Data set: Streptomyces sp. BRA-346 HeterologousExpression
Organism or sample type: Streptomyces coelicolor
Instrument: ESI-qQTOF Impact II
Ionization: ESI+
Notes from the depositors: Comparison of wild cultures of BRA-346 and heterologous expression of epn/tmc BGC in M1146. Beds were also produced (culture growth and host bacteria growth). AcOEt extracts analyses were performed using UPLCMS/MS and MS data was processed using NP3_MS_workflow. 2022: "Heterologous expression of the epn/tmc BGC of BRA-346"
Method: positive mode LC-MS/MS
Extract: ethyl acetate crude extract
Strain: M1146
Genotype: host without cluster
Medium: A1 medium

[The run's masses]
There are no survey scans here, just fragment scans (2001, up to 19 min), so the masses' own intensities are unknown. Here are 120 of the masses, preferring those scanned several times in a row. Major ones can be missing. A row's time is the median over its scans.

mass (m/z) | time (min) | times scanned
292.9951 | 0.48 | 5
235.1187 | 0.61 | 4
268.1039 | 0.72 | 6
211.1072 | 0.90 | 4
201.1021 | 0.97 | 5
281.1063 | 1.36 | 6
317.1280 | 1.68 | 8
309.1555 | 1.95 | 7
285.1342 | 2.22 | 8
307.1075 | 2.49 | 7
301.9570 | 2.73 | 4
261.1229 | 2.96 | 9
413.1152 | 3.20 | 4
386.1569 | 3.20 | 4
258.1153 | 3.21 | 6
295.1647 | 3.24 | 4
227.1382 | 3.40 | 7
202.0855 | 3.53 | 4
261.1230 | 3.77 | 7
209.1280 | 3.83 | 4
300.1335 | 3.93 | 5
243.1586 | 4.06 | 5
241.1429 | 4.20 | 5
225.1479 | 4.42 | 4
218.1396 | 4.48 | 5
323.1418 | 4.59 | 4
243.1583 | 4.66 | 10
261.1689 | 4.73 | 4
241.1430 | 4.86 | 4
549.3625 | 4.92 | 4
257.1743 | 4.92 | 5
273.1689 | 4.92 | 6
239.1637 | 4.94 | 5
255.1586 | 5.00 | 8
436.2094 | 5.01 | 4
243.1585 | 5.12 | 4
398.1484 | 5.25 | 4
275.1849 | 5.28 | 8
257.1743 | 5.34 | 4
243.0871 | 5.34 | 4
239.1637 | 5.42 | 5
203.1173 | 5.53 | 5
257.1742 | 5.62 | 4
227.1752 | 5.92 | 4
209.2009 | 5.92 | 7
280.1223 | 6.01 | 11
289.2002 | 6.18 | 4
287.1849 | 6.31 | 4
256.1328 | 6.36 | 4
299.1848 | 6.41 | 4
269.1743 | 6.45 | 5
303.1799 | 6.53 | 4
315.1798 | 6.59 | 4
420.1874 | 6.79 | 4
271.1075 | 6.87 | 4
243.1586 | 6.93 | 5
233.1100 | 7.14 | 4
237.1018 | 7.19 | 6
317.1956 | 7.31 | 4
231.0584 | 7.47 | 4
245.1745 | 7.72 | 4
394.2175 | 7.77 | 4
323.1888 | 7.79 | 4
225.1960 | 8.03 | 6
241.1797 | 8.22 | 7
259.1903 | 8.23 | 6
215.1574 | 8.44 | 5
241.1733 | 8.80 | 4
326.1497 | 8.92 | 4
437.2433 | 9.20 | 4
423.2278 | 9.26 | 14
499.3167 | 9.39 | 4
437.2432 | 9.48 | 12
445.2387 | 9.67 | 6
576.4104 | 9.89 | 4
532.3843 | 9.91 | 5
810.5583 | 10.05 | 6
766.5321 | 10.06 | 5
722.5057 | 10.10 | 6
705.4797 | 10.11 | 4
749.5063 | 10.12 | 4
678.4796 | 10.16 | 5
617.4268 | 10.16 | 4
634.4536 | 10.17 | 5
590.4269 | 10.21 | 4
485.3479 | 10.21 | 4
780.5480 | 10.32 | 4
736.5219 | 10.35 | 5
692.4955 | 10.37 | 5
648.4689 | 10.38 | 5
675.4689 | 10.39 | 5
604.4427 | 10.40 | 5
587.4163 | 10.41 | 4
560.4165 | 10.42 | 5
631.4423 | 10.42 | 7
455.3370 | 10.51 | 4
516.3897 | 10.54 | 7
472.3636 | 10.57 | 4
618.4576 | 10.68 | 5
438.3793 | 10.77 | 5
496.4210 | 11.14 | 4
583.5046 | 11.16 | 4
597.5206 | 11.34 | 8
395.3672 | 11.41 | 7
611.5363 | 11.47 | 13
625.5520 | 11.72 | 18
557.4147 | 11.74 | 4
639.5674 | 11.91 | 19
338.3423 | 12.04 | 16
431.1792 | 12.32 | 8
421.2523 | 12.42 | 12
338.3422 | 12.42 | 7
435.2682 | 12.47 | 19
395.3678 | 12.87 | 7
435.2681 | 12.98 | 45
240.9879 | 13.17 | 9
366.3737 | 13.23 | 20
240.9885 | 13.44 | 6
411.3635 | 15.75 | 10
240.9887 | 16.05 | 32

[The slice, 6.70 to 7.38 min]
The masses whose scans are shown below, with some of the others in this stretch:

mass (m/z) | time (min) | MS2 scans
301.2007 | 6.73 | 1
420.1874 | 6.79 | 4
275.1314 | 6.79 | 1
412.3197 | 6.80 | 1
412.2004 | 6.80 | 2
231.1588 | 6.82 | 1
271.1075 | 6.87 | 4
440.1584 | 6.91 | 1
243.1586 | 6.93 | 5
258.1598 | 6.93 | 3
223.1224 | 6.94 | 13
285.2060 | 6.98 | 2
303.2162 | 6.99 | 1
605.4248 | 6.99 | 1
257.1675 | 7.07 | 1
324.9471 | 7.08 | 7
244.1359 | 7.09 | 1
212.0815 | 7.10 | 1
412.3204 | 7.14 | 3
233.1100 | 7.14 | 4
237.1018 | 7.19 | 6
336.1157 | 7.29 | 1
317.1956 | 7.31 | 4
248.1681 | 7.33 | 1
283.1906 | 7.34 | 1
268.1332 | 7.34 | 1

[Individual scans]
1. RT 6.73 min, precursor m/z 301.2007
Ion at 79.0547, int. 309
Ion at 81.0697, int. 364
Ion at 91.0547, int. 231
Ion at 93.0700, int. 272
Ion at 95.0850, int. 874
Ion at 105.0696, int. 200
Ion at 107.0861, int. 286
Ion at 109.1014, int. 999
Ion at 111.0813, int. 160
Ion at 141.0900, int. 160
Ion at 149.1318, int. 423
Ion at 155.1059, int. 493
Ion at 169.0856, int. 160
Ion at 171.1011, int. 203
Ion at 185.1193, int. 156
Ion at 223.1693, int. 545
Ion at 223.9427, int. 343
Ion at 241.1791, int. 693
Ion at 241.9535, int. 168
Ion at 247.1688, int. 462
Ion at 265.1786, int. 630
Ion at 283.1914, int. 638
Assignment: Ion formula C16H29O5+; adduct and structure open. Estimated probability 0.99.
Fragment ions: 283.1914: C16H27O4+ (H2O lost); 247.1688: C16H23O2+ (3 H2O lost); 241.1791: C14H25O3+ (C2H4O2 lost); 223.1693: C14H23O2+ (C2H6O3 lost); 171.1011: C9H15O3+; 169.0856: C9H13O3+; 155.1059: C9H15O2+; 149.1318: C11H17+; 111.0813: C7H11O+; 109.1014: C8H13+; 107.0861: C8H11+; 105.0696: C8H9+; 95.0850: C7H11+; 93.0700: C7H9+; 91.0547: C7H7+; 81.0697: C6H9+; 79.0547: C6H7+

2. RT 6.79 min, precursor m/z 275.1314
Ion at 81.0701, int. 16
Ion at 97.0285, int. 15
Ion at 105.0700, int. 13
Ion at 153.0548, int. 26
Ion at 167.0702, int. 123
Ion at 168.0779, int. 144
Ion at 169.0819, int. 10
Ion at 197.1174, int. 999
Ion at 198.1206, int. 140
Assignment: Ranked ion formulas (unconfirmed): C13H23O4S+ 0.19. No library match.

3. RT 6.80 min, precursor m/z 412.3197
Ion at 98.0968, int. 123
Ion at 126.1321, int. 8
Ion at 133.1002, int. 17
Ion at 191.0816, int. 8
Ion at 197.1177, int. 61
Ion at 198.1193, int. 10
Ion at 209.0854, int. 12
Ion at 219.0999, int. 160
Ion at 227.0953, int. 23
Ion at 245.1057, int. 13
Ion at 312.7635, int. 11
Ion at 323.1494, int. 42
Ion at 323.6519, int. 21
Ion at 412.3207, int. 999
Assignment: Best ion formula, uncertain: C27H42NO2+. This scan alone may not settle the call.

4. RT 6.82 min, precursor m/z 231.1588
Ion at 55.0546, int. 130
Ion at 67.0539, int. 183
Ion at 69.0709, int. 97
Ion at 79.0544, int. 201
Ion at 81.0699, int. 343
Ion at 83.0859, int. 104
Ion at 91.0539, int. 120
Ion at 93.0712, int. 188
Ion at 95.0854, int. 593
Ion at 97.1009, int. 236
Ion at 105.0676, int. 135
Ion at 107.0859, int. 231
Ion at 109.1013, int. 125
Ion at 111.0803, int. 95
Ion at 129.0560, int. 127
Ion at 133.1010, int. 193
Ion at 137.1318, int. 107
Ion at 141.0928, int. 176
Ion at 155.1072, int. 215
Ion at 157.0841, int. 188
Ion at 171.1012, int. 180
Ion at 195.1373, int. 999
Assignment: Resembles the [M+H-H2O]+ spectrum of 12-Hydroxy lauric acid (O=C(O)CCCCCCCCCCCO, m/z 199.1693); the precursor differs by +O2. That gives C12H23O4+. Treat the relationship as a lead only.
Fragment ions: 195.1373: C12H19O2+ (2 H2O lost); 171.1012: C9H15O3+ (C3H8O lost); 155.1072: C9H15O2+ (C3H8O2 lost); 137.1318: C10H17+ (C2H6O4 lost); 111.0803: C7H11O+; 109.1013: C8H13+; 107.0859: C8H11+; 97.1009: C7H13+; 95.0854: C7H11+; 83.0859: C6H11+; 81.0699: C6H9+; 79.0544: C6H7+; 67.0539: C5H7+; 55.0546: C4H7+

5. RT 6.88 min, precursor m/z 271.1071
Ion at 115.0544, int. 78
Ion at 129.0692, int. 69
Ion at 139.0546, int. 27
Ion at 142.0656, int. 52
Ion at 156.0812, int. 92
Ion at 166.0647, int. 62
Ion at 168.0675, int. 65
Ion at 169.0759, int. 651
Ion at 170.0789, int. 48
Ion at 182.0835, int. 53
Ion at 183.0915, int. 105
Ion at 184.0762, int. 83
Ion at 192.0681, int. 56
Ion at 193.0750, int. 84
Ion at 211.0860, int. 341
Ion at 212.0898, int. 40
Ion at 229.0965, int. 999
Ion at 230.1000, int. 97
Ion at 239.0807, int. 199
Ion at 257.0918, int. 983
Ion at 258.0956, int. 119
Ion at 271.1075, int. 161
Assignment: Ion C15H15N2O3+, likely [M+H]+ of C15H14N2O3; structure open. Estimated probability 1.00. Class: Pyridines and derivatives.
Fragment ions: 271.1075: precursor; 257.0918: C14H13N2O3+ (CH2 lost); 239.0807: C14H11N2O2+ (CH4O lost); 229.0965: C13H13N2O2+ (C2H2O lost); 211.0860: C13H11N2O+ (C2H4O2 lost); 193.0750: C13H9N2+ (C2H6O3 lost); 184.0762: C12H10NO+ (C3H5NO2 lost); 183.0915: C12H11N2+ (C3H4O3 lost); 169.0759: C11H9N2+; 166.0647: C12H8N+; 156.0812: C11H10N+; 142.0656: C10H8N+; 129.0692: C10H9+; 115.0544: C9H7+

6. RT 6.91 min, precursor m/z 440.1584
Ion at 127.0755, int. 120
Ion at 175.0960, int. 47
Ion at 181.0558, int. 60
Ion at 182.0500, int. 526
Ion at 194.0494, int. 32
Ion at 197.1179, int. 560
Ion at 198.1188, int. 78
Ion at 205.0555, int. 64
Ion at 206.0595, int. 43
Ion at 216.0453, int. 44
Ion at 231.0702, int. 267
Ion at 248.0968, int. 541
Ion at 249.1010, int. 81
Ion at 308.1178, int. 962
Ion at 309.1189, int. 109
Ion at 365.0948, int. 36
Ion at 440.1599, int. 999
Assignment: Best ion formula, uncertain: C18H26N5O6S+. Estimated probability 0.51.
Fragment ions: 440.1599: precursor; 308.1178: C13H18N5O2S+; 248.0968: C11H14N5S+; 231.0702: C11H11N4S+; 197.1179: C11H17O3+; 182.0500: C6H8N5S+; 175.0960: C8H15O4+; 127.0755: C7H11O2+

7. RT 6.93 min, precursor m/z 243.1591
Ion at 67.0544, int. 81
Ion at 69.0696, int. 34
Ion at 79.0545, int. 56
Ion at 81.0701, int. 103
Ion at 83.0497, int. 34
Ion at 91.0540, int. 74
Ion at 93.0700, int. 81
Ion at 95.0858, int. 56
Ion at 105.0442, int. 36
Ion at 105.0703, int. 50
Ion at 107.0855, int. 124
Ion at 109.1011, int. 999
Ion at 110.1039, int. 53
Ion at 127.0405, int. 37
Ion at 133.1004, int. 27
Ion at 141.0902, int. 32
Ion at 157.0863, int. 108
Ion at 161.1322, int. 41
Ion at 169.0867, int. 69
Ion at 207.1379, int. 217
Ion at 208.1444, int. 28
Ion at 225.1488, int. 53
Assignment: Ion C13H23O4+, likely [M+H]+ of C13H22O4; structure open. Estimated probability 0.89.
Fragment ions: 225.1488: C13H21O3+ (H2O lost); 207.1379: C13H19O2+ (2 H2O lost); 169.0867: C9H13O3+ (C4H10O lost); 161.1322: C12H17+; 157.0863: C8H13O3+ (C5H10O lost); 109.1011: C8H13+; 107.0855: C8H11+; 105.0703: C8H9+; 95.0858: C7H11+; 93.0700: C7H9+; 91.0540: C7H7+; 81.0701: C6H9+; 79.0545: C6H7+; 67.0544: C5H7+

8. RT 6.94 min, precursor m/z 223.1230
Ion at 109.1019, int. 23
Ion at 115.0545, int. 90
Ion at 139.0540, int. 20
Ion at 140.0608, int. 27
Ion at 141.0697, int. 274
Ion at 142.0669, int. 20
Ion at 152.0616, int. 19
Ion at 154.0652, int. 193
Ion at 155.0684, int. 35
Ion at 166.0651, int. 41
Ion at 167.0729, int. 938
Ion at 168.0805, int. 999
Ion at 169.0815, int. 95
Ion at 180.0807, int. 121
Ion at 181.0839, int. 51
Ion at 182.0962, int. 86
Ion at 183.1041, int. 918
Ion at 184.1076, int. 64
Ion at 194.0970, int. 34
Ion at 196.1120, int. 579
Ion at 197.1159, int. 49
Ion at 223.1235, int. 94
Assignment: Ion formula C15H15N2+; adduct and structure open. Estimated probability 0.99.
Fragment ions: 223.1235: precursor; 196.1120: C14H14N+ (HCN lost); 183.1041: C13H13N+•; 182.0962: C13H12N+ (C2H3N lost); 180.0807: C13H10N+ (C2H5N lost); 168.0805: C12H10N+ (C3H5N lost); 167.0729: C12H9N+•; 166.0651: C12H8N+ (C3H7N lost); 154.0652: C11H8N+ (C4H7N lost); 141.0697: C11H9+ (C4H6N2 lost); 115.0545: C9H7+

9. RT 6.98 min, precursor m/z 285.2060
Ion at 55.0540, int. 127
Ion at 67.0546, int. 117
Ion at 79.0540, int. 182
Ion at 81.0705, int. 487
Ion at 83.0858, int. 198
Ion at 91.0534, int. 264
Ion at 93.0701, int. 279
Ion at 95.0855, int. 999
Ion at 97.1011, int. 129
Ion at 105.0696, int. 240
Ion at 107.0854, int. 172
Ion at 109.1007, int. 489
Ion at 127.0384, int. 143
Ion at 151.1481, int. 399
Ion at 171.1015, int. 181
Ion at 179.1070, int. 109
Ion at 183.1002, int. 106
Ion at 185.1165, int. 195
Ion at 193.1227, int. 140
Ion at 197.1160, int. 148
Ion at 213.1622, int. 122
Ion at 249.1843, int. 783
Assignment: Ion formula C16H29O4+; adduct and structure open. Estimated probability 1.00.
Fragment ions: 249.1843: C16H25O2+ (2 H2O lost); 185.1165: C10H17O3+; 171.1015: C9H15O3+; 151.1481: C11H19+; 127.0384: C6H7O3+; 109.1007: C8H13+; 107.0854: C8H11+; 105.0696: C8H9+; 97.1011: C7H13+; 95.0855: C7H11+; 93.0701: C7H9+; 91.0534: C7H7+; 83.0858: C6H11+; 81.0705: C6H9+; 79.0540: C6H7+; 67.0546: C5H7+; 55.0540: C4H7+

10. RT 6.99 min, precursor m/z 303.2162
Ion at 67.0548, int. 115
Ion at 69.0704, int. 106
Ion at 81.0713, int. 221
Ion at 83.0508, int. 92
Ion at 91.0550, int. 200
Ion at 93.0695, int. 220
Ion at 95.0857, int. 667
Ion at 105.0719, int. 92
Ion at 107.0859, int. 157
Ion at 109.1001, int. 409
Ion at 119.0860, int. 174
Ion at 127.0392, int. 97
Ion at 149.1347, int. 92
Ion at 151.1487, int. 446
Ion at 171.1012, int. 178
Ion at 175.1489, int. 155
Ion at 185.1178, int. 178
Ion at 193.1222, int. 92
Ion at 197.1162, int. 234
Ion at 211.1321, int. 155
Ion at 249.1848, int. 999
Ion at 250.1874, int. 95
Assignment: Ion formula C16H31O5+; adduct and structure open. Estimated probability 0.98.
Fragment ions: 249.1848: C16H25O2+ (3 H2O lost); 185.1178: C10H17O3+; 175.1489: C13H19+; 171.1012: C9H15O3+; 151.1487: C11H19+; 127.0392: C6H7O3+; 119.0860: C9H11+; 107.0859: C8H11+; 95.0857: C7H11+; 93.0695: C7H9+; 91.0550: C7H7+; 69.0704: C5H9+; 67.0548: C5H7+

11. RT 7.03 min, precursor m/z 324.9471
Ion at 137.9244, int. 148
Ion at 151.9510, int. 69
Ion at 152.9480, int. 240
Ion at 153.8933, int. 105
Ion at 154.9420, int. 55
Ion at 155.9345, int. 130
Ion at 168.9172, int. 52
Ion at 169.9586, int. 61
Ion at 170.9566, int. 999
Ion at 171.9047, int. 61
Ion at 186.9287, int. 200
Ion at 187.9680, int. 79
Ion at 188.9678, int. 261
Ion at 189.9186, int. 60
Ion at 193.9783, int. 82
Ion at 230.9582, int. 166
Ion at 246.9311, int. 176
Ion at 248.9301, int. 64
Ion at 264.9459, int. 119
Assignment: Likely inorganic or metal-containing ion. Estimated probability 0.80.

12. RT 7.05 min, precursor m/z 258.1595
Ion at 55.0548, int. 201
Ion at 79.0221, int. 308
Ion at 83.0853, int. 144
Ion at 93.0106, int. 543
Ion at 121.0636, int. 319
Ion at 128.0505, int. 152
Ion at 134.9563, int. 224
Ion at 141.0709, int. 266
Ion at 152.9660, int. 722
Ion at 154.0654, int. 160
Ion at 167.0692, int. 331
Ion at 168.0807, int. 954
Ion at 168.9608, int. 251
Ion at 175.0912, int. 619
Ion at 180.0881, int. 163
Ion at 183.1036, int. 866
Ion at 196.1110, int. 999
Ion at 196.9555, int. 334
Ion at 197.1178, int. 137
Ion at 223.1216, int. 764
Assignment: Losses from the precursor: H2O + NH3 to 223.1216. Low-mass fragments fit 83.0853 C6H11+, 55.0548 C4H7+. No confident formula. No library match.

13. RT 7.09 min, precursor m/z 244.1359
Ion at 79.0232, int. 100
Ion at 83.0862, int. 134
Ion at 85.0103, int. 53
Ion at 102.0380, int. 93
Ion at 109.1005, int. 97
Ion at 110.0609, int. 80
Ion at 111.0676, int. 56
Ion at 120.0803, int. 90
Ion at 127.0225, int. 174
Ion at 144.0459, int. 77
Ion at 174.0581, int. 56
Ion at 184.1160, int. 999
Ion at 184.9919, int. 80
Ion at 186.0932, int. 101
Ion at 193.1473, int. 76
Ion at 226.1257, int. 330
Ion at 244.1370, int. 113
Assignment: Best ion formula, uncertain: C12H22NO2S+. Estimated probability 0.76.
Fragment ions: 244.1370: precursor; 226.1257: C12H20NOS+ (H2O lost); 184.1160: C10H18NS+ (C2H4O2 lost); 174.0581: C7H12NO2S+ (C5H10 lost); 120.0803: C8H10N+; 110.0609: C6H8NO+; 109.1005: C8H13+; 102.0380: C4H8NS+; 85.0103: C4H5S+; 83.0862: C6H11+

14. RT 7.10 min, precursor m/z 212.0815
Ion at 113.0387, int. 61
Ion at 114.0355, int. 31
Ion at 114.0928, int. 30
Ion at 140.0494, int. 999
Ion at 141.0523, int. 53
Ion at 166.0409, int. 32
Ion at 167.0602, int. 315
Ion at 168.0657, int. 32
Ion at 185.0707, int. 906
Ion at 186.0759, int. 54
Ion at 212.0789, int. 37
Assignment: Ion C12H10N3O+, likely [M+H]+ of C12H9N3O; structure open. Estimated probability 1.00.
Chance of each structure for C12H9N3O [M+H]+: 9H-Pyrido[3,4-b]indole-1-carboxamide, NC(=O)c1nccc2c1[nH]c1ccccc12, p=32%; 9H-pyrido[3,4-b]indole-3-carboxamide, NC(=O)c1cc2c(cn1)[nH]c1ccccc12, p=11%; 1H-indeno[1,2-b]pyrazine-2-carboxamide, NC(=O)c1cnc2c3ccccc3cc-2[nH]1, p=5%; none of these, p=52%
Fragment ions: 185.0707: C11H9N2O+ (HCN lost); 167.0602: C11H7N2+ (CH3NO lost); 140.0494: C10H6N+ (C2H4N2O lost); 113.0387: C9H5+ (C3H5N3O lost)

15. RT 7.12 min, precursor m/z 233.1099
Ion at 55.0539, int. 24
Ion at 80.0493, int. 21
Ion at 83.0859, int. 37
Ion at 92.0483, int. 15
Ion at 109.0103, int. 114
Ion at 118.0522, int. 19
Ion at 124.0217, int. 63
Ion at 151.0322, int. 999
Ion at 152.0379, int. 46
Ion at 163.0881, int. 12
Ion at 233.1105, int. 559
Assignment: Level 2: N-Cyclohexyl-1,3-benzothiazol-2-amine | C13H16N2S | [M+H]+ | C1CCCCC1Nc1nc2ccccc2s1.
Fragment ions: 233.1105: precursor; 151.0322: C7H7N2S+ (piece *Nc1nc2ccccc2s1); 124.0217: C6H6NS+; 109.0103: C6H5S+; 83.0859: C6H11+ (piece *C1CCCCC1); 80.0493: C5H6N+; 55.0539: C4H7+

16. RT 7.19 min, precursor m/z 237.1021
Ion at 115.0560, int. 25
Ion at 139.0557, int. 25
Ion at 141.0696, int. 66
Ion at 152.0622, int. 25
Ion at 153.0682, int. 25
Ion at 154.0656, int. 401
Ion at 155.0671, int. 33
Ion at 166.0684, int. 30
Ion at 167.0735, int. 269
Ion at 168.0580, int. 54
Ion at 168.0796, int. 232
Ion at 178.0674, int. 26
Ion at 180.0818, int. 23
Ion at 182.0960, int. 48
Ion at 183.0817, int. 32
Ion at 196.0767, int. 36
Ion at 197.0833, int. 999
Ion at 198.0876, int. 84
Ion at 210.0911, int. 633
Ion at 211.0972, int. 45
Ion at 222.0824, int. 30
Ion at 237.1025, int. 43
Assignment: Ion C15H13N2O+, likely [M+H]+ of C15H12N2O; structure open. Estimated probability 0.97.
Chance of each structure for C15H12N2O [M+H]+: 2-(3-methoxycarbazol-9-yl)acetonitrile, COc1ccc2c(c1)c1ccccc1n2CC#N, p=7%; COc1ccc2c3ccccc3n(CC#N)c2c1 (in silico), p=3%; none of these, p=90%
Fragment ions: 237.1025: precursor; 210.0911: C14H12NO+ (HCN lost); 197.0833: C13H11NO+•; 182.0960: C13H12N+ (C2HNO lost); 167.0735: C12H9N+•; 154.0656: C11H8N+ (C4H5NO lost); 141.0696: C11H9+ (C4H4N2O lost)

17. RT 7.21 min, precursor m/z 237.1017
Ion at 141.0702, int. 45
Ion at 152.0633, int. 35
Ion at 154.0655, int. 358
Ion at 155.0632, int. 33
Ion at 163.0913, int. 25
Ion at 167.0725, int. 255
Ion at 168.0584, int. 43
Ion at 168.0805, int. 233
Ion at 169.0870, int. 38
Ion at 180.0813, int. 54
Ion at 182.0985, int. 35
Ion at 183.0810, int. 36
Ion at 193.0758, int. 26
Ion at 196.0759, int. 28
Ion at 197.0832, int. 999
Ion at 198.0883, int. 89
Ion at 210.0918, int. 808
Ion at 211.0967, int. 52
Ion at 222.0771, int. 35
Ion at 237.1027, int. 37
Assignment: Ion C15H13N2O+, likely [M+H]+ of C15H12N2O; structure open. Estimated probability 0.97.
Chance of each structure for C15H12N2O [M+H]+: 2-(3-methoxycarbazol-9-yl)acetonitrile, COc1ccc2c(c1)c1ccccc1n2CC#N, p=7%; COc1ccc2c3ccccc3n(CC#N)c2c1 (in silico), p=3%; none of these, p=90%
Fragment ions: 237.1027: precursor; 210.0918: C14H12NO+ (HCN lost); 197.0832: C13H11NO+•; 180.0813: C13H10N+ (C2H3NO lost); 168.0805: C12H10N+ (C3H3NO lost); 167.0725: C12H9N+•; 154.0655: C11H8N+ (C4H5NO lost); 141.0702: C11H9+ (C4H4N2O lost)

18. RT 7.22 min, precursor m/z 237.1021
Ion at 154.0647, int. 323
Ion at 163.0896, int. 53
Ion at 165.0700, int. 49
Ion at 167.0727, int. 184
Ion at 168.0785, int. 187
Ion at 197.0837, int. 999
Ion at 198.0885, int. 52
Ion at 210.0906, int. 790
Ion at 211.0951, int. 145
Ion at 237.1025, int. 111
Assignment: Ion C15H13N2O+, likely [M+H]+ of C15H12N2O; structure open. Estimated probability 0.97.
Chance of each structure for C15H12N2O [M+H]+: 2-(3-methoxycarbazol-9-yl)acetonitrile, COc1ccc2c(c1)c1ccccc1n2CC#N, p=7%; COc1ccc2c3ccccc3n(CC#N)c2c1 (in silico), p=3%; none of these, p=90%
Fragment ions: 237.1025: precursor; 210.0906: C14H12NO+ (HCN lost); 197.0837: C13H11NO+•; 167.0727: C12H9N+•; 165.0700: C13H9+ (C2H4N2O lost); 154.0647: C11H8N+ (C4H5NO lost)

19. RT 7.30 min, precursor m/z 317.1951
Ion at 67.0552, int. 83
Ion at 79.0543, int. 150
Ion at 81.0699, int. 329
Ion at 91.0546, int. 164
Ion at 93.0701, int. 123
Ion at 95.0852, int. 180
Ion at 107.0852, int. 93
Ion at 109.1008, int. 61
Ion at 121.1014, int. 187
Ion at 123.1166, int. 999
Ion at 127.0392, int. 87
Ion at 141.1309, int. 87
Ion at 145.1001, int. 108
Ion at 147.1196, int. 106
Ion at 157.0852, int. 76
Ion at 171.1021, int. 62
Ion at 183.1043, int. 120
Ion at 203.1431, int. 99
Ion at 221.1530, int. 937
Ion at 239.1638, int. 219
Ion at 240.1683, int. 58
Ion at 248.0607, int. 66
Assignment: Ion C16H29O6+, likely [M+H]+ of C16H28O6; structure open. Estimated probability 0.98.
Fragment ions: 239.1638: C14H23O3+ (C2H6O3 lost); 221.1530: C14H21O2+; 203.1431: C14H19O+; 171.1021: C9H15O3+; 157.0852: C8H13O3+; 127.0392: C6H7O3+; 123.1166: C9H15+; 121.1014: C9H13+; 109.1008: C8H13+; 107.0852: C8H11+; 95.0852: C7H11+; 93.0701: C7H9+; 91.0546: C7H7+; 81.0699: C6H9+; 79.0543: C6H7+; 67.0552: C5H7+

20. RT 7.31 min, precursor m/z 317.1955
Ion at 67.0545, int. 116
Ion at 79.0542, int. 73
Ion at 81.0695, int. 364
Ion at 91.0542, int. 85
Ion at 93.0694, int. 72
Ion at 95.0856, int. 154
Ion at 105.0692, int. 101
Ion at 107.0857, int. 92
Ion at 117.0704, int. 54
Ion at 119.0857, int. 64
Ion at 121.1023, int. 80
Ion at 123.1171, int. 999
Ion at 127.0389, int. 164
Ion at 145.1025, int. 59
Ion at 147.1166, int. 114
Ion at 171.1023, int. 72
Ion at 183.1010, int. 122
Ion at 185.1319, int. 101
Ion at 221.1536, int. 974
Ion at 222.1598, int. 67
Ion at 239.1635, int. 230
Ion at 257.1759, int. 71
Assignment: Ion C16H29O6+, likely [M+H]+ of C16H28O6; structure open. Estimated probability 0.99.
Fragment ions: 239.1635: C14H23O3+ (C2H6O3 lost); 221.1536: C14H21O2+; 185.1319: C14H17+; 183.1010: C10H15O3+; 171.1023: C9H15O3+; 147.1166: C11H15+; 127.0389: C6H7O3+; 123.1171: C9H15+; 119.0857: C9H11+; 117.0704: C9H9+; 107.0857: C8H11+; 105.0692: C8H9+; 95.0856: C7H11+; 93.0694: C7H9+; 91.0542: C7H7+; 81.0695: C6H9+; 79.0542: C6H7+; 67.0545: C5H7+

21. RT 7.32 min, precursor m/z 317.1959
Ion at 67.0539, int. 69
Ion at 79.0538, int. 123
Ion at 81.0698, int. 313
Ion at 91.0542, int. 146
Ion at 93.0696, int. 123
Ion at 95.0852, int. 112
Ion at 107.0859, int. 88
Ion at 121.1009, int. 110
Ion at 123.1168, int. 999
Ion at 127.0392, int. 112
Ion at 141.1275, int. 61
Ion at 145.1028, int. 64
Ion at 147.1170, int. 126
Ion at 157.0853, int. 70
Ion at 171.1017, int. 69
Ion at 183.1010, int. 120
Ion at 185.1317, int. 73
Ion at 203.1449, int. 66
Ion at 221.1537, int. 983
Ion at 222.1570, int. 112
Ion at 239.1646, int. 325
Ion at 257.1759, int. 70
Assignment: Ion C16H29O6+, likely [M+H]+ of C16H28O6; structure open. Estimated probability 0.99.
Fragment ions: 239.1646: C14H23O3+ (C2H6O3 lost); 221.1537: C14H21O2+; 185.1317: C14H17+; 183.1010: C10H15O3+; 171.1017: C9H15O3+; 157.0853: C8H13O3+; 147.1170: C11H15+; 141.1275: C9H17O+; 127.0392: C6H7O3+; 123.1168: C9H15+; 121.1009: C9H13+; 107.0859: C8H11+; 95.0852: C7H11+; 93.0696: C7H9+; 91.0542: C7H7+; 81.0698: C6H9+; 79.0538: C6H7+; 67.0539: C5H7+

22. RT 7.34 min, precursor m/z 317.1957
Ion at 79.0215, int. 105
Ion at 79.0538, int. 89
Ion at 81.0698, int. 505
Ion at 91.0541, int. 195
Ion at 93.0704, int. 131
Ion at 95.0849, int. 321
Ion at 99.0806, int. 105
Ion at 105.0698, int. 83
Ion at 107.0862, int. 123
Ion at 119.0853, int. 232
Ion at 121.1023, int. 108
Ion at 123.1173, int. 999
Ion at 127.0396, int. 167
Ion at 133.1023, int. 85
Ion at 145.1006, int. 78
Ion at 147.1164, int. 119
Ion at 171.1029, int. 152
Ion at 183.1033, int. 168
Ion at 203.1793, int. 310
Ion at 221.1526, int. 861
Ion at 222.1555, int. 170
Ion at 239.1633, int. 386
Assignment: Ion C16H29O6+, likely [M+H]+ of C16H28O6; structure open. Estimated probability 0.98.
Fragment ions: 239.1633: C14H23O3+ (C2H6O3 lost); 203.1793: C15H23+; 147.1164: C11H15+; 145.1006: C11H13+; 127.0396: C6H7O3+; 123.1173: C9H15+; 119.0853: C9H11+; 107.0862: C8H11+; 105.0698: C8H9+; 99.0806: C6H11O+; 95.0849: C7H11+; 93.0704: C7H9+; 91.0541: C7H7+; 81.0698: C6H9+; 79.0538: C6H7+

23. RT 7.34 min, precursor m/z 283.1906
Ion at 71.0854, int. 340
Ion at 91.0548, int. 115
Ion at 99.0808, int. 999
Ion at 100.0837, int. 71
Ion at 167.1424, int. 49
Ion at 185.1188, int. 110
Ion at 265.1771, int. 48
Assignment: Best ion formula, uncertain: C16H27O4+. Estimated probability 0.85.
Chance of each structure for C16H26O4 [M+H]+: 4-hexanoyloxybut-2-ynyl hexanoate, CCCCCC(=O)OCC#CCOC(=O)CCCCC, p=14%; none of these, p=86%
Fragment ions: 167.1424: C11H19O+; 99.0808: C6H11O+; 91.0548: C7H7+; 71.0854: C5H11+

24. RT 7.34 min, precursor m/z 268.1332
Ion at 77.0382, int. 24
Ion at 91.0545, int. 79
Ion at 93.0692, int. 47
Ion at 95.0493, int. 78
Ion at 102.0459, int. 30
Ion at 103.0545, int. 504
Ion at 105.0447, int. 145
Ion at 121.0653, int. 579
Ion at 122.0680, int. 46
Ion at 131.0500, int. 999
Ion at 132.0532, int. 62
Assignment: Ion formula C17H18NO2+; adduct and structure open. Estimated probability 1.00. Class: Cinnamic acids and derivatives.
Fragment ions: 131.0500: C9H7O+; 121.0653: C8H9O+; 103.0545: C8H7+; 95.0493: C6H7O+; 93.0692: C7H9+; 91.0545: C7H7+

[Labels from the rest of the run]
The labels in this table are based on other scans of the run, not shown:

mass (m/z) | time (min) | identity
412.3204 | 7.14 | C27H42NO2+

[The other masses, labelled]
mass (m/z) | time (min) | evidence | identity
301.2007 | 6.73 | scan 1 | C16H29O5+
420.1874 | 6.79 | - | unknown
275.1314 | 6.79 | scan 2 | unknown
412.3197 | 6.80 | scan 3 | tentatively C27H42NO2+
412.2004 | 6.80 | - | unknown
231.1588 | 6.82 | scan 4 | C12H23O4+
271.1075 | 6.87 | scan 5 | probably C15H14N2O3 [M+H]+
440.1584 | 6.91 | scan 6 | tentatively C18H26N5O6S+
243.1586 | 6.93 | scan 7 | probably C13H22O4 [M+H]+
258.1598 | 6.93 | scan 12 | unknown
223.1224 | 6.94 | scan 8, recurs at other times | C15H15N2+ (perhaps background, or a peak's tail)
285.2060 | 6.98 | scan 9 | C16H29O4+
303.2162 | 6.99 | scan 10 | C16H31O5+
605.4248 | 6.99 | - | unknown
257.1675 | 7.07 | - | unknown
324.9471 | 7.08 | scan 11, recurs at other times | probably an inorganic or metal-containing ion (perhaps background, or a peak's tail)
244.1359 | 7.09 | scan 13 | tentatively C12H22NO2S+
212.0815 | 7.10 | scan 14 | probably C12H9N3O [M+H]+
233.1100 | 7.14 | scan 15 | putatively N-Cyclohexyl-1,3-benzothiazol-2-amine, C13H16N2S [M+H]+, usually a lab contaminant
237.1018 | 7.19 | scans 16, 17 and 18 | probably C15H12N2O [M+H]+
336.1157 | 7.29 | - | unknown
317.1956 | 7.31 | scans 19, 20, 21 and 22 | probably C16H28O6 [M+H]+
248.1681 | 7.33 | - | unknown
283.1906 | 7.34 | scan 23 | tentatively C16H27O4+
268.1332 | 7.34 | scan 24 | C17H18NO2+